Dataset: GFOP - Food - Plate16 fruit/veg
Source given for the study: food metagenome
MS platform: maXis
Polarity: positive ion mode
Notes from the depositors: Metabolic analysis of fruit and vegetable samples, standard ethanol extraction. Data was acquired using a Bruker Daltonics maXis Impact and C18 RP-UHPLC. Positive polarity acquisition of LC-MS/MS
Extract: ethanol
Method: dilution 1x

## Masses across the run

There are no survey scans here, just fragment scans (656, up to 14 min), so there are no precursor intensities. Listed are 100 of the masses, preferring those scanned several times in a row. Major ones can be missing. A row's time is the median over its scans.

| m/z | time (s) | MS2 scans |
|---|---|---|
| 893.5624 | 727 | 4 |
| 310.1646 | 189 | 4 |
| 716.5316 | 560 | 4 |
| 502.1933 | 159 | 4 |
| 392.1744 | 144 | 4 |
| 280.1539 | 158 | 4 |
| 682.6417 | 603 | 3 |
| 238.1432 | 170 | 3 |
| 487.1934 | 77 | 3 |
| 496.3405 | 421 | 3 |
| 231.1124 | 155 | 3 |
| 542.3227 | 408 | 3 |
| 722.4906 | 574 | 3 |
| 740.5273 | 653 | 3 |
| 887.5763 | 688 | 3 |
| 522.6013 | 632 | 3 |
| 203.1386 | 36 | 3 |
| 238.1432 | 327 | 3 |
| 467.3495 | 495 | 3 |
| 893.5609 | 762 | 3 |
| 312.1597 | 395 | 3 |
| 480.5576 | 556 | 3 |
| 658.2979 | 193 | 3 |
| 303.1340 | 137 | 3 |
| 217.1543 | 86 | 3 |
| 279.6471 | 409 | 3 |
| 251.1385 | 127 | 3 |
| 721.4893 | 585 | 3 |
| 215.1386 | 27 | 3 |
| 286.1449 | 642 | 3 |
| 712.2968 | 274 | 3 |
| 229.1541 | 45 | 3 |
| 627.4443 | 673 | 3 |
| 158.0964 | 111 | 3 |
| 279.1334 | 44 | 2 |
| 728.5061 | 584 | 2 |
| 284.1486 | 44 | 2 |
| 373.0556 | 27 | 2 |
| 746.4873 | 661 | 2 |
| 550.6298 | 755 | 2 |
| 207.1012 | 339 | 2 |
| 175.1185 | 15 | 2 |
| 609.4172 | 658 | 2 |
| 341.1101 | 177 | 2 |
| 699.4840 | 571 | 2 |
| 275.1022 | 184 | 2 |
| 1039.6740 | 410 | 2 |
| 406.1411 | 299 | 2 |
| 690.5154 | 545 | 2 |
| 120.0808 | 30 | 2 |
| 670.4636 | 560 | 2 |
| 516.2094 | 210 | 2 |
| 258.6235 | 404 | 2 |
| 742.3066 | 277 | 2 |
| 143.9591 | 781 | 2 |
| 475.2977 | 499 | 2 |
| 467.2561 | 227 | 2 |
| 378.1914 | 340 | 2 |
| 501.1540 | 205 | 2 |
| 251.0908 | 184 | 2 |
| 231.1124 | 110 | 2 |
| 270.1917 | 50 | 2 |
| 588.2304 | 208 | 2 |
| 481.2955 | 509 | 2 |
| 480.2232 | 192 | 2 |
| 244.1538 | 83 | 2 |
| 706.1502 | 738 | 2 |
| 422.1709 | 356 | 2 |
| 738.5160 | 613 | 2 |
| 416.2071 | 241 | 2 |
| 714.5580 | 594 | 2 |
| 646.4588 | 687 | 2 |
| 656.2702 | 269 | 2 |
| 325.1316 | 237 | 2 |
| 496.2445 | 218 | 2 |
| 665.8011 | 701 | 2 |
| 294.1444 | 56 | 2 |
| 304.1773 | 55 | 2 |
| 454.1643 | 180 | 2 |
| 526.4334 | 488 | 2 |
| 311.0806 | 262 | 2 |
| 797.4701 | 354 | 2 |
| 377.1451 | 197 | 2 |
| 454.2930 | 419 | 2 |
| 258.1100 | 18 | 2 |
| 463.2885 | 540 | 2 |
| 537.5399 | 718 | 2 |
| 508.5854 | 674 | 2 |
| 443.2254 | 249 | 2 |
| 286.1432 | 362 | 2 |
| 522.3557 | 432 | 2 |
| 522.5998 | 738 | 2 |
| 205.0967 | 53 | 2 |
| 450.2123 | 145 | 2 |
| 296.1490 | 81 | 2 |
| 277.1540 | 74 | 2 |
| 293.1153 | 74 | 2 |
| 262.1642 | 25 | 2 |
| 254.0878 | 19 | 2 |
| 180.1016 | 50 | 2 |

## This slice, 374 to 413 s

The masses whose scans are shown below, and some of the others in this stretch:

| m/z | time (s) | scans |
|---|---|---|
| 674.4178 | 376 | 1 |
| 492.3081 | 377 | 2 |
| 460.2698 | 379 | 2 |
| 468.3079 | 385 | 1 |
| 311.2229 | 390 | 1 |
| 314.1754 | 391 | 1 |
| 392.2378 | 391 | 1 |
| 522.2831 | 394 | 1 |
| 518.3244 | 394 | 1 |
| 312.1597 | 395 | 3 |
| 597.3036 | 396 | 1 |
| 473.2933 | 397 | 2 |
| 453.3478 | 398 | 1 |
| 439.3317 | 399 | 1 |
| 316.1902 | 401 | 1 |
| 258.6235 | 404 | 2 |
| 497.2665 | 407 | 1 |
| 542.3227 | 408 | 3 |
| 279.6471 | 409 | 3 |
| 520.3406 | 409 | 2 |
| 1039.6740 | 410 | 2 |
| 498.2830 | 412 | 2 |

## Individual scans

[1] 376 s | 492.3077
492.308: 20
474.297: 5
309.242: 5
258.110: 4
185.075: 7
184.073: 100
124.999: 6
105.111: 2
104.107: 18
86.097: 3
Lipid: LPC 16:2 (C24H46NO7P, [M+H]+).
Peak formulas, by exact mass: m/z 492.308 precursor; m/z 474.297 C24H45NO6P+ (loss of H2O); m/z 309.242 C19H33O3+; m/z 184.073 C5H15NO4P+; m/z 124.999 C2H6O4P+; m/z 104.107 C5H14NO+

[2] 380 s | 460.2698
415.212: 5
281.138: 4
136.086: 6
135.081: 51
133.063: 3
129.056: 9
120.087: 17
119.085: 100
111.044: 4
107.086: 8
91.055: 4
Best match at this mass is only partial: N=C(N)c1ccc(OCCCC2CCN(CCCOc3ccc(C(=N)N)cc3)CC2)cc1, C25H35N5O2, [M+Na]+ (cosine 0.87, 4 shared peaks). No formula scored well. Small ions: 135.081 C9H11O+, 119.085 C9H11+.

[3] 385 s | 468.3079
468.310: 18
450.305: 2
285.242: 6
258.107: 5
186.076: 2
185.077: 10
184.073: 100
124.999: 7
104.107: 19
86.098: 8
Level 3: LPC 14:0 | C22H46NO7P | [M+H]+. Branching and the place of the chain on the backbone are not determined.
Peak formulas, by exact mass: m/z 468.310 precursor; m/z 285.242 C17H33O3+; m/z 184.073 C5H15NO4P+; m/z 124.999 C2H6O4P+; m/z 104.107 C5H14NO+

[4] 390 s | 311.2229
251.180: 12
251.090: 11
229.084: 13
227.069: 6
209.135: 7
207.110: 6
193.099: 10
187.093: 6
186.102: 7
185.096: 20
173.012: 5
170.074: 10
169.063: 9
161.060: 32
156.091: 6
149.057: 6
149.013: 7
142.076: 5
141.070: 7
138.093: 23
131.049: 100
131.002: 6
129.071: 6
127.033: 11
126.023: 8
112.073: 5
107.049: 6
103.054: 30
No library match. No formula scored well. Small ions: 107.049 C7H7O+, 103.054 C8H7+.

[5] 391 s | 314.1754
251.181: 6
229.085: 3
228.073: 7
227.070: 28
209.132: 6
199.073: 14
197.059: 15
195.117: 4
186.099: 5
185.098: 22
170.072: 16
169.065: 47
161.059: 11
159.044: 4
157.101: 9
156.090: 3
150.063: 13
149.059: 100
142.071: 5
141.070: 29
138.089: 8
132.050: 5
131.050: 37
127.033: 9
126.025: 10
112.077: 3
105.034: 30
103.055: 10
The ion is C19H24NO3+. A better scan would help confirm this. Confidence 0.91.
Peak formulas, by exact mass: m/z 227.070 C14H11O3+ (loss of C5H13N); m/z 209.132 C16H17+; m/z 197.059 C13H9O2+; m/z 170.072 C12H10O+•; m/z 169.065 C12H9O+; m/z 161.059 C10H9O2+; m/z 157.101 C12H13+; m/z 149.059 C9H9O2+; m/z 141.070 C11H9+; m/z 131.050 C9H7O+; m/z 105.034 C7H5O+; m/z 103.055 C8H7+

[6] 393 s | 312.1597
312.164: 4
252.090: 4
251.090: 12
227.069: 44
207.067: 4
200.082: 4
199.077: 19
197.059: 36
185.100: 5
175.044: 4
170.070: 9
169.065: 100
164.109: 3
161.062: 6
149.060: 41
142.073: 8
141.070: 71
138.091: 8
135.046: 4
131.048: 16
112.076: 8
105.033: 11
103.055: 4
The ion is C19H22NO3+. Confidence 1.00.
Peak formulas, by exact mass: m/z 227.069 C14H11O3+ (loss of C5H11N); m/z 197.059 C13H9O2+; m/z 169.065 C12H9O+; m/z 149.060 C9H9O2+; m/z 141.070 C11H9+; m/z 138.091 C8H12NO+; m/z 112.076 C6H10NO+; m/z 105.033 C7H5O+

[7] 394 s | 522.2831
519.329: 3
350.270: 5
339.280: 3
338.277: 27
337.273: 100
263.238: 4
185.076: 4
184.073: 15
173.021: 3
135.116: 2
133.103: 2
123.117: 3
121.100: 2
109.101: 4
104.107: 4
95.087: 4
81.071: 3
A weak lead: LPS 18:2, C24H44NO9P, [M+H]+. Confidence 0.57.
Peak formulas, by exact mass: m/z 350.270 C21H36NO3+; m/z 337.273 C21H37O3+; m/z 263.238 C18H31O+; m/z 184.073 C5H15NO4P+; m/z 109.101 C8H13+

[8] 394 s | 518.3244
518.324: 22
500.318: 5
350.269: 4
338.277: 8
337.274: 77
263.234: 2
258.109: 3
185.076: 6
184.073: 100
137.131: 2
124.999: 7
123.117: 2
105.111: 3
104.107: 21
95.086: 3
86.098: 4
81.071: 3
LPC 18:3, C26H48NO7P, [M+H]+; lysophosphatidylcholine by its class-specific fragments. Double-bond position and branching are not determined.
Peak formulas, by exact mass: m/z 518.324 precursor; m/z 337.274 C21H37O3+; m/z 184.073 C5H15NO4P+; m/z 124.999 C2H6O4P+; m/z 104.107 C5H14NO+

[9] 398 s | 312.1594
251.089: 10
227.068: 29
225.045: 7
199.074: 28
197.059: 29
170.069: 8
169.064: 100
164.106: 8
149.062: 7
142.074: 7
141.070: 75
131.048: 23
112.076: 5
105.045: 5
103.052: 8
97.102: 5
The ion is C19H22NO3+. Confidence 0.98. Class: Benzodioxoles. A better scan would help confirm this.
Peak formulas, by exact mass: m/z 199.074 C13H11O2+; m/z 197.059 C13H9O2+; m/z 169.064 C12H9O+; m/z 141.070 C11H9+; m/z 112.076 C6H10NO+; m/z 97.102 C7H13+

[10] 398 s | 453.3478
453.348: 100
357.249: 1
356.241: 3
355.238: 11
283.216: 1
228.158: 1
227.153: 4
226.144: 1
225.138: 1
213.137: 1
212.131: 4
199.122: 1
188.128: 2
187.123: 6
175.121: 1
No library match. Candidate ion formulas, none certain: C29H45N2O2+ 0.37.

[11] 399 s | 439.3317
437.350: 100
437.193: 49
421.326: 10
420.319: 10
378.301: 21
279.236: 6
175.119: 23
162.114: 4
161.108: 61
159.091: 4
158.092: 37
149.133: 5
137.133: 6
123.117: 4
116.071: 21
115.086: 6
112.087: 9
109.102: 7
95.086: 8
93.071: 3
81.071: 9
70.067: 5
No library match. No formula scored well. Small ions: 158.092 C6H12N3O2+, 137.133 C10H17+.

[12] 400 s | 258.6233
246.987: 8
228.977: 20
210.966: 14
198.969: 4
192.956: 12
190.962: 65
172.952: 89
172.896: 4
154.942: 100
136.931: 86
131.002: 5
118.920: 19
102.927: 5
Likely inorganic or metal-containing ion. Confidence 0.80.

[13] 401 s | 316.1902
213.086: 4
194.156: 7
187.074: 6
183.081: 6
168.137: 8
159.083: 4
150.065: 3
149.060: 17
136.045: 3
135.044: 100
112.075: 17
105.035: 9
[M+H]+ of C19H25NO3, probably piperettine, O=C(CCCCC=Cc1ccc2c(c1)OCO2)N1CCCCC1. Confidence 0.79.
Structure candidates for C19H25NO3 [M+H]+, most likely first: piperettine, O=C(CCCCC=Cc1ccc2c(c1)OCO2)N1CCCCC1 (0.79); none of these (0.21)
Peak formulas, by exact mass: m/z 183.081 C13H11O+; m/z 149.060 C9H9O2+ (piece *C=Cc1ccc2c(c1)OCO2); m/z 135.044 C8H7O2+; m/z 112.075 C6H10NO+ (piece *C(=O)N1CCCCC1)

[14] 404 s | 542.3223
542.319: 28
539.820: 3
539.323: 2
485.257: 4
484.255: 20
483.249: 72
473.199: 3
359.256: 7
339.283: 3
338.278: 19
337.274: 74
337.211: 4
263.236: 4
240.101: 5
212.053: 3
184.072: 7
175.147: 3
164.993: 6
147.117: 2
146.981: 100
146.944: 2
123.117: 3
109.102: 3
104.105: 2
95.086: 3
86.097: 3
Ion C26H50NNaO7P+, likely [M+Na]+ of C26H50NO7P; structure open. Confidence 1.00. Class: Glycerophospholipids.
Peak formulas, by exact mass: m/z 542.319 precursor; m/z 483.249 C23H41NaO7P+ (loss of C3H9N); m/z 337.274 C21H37O3+; m/z 240.101 C15H14NO2+; m/z 164.993 C2H7NaO5P+; m/z 146.981 C2H5NaO4P+

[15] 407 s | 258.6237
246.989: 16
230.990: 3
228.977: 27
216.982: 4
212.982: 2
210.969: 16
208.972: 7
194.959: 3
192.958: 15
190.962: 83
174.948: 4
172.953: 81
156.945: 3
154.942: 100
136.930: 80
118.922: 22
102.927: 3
Likely inorganic or metal-containing ion. Confidence 0.80.

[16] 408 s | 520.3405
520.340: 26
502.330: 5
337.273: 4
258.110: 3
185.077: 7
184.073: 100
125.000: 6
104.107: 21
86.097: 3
Elutes with scan 14, and the two masses fit one molecule, C26H50NO7P, as [M+Na]+ there and [M+H]+ here. lysophosphatidylcholine; LPC 18:2; C26H50NO7P; [M+H]+.
Peak formulas, by exact mass: m/z 520.340 precursor; m/z 502.330 C26H49NO6P+ (loss of H2O); m/z 184.073 C5H15NO4P+; m/z 125.000 C2H6O4P+; m/z 104.107 C5H14NO+

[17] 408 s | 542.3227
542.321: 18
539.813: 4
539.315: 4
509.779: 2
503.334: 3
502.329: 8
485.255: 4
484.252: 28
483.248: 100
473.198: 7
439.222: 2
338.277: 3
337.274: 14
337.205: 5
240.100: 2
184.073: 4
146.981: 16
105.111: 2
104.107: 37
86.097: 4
Appears at about the same time as scan 16, and the two masses fit one molecule, C26H50NO7P, as [M+H]+ there and [M+Na]+ here. That would make the ion C26H50NNaO7P+.
Peak formulas, by exact mass: m/z 502.329 C26H49NO6P+ (loss of HNaO); m/z 483.248 C23H41NaO7P+ (loss of C3H9N); m/z 337.274 C21H37O3+; m/z 146.981 C2H5NaO4P+; m/z 104.107 C5H14NO+

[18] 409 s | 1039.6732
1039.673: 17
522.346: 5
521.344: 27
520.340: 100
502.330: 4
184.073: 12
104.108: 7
Comes out with scan 16, and together they fit one molecule, C26H50NO7P, as [M+H]+ there and [2M+H]+ here. So this ion is probably C52H101N2O14P2+.

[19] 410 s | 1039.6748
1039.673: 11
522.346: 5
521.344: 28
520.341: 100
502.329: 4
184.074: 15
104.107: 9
Comes out with scan 16, and the two masses fit one molecule, C26H50NO7P, as [M+H]+ there and [2M+H]+ here. That would make the ion C52H101N2O14P2+.

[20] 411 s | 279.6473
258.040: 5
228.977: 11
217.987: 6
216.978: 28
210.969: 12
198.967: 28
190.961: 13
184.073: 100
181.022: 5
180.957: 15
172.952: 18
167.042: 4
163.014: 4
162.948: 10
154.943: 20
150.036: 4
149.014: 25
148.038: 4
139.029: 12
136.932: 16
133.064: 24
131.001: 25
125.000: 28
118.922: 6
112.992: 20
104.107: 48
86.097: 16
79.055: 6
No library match. No formula scored well.

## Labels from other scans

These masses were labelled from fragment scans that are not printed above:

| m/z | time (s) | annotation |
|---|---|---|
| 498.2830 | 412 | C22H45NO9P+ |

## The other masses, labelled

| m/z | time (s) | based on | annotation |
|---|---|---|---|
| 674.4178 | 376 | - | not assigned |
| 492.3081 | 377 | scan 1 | LPC 16:2, C24H46NO7P [M+H]+ |
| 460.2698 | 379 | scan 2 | not assigned |
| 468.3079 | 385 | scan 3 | LPC 14:0, C22H46NO7P [M+H]+ |
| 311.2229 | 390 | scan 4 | not assigned |
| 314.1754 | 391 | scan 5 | probably C19H24NO3+ |
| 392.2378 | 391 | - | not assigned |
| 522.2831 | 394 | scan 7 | tentatively LPS 18:2, C24H44NO9P [M+H]+ |
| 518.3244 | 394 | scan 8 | LPC 18:3, C26H48NO7P [M+H]+ |
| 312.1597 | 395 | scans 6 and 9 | C19H22NO3+ |
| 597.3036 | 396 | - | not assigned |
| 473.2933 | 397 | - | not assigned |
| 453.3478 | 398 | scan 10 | not assigned |
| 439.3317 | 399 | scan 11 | not assigned |
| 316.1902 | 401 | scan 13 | likely piperettine, C19H25NO3 [M+H]+ |
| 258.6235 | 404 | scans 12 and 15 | probably an inorganic or metal-containing ion |
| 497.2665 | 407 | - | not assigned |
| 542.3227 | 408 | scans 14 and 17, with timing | probably [M+Na]+ of the molecule that gives 520.3406 (LPC 18:2) |
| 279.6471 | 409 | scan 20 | not assigned |
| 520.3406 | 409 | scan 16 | LPC 18:2, C26H50NO7P [M+H]+ |
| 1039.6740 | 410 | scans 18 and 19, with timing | probably [2M+H]+ of the molecule that gives 520.3406 (LPC 18:2) |

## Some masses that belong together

- At 409 s, 3 masses probably come from one molecule, LPC 18:2 (C26H50NO7P): 520.3406 [M+H]+, 542.3227 [M+Na]+ and 1039.6740 [2M+H]+.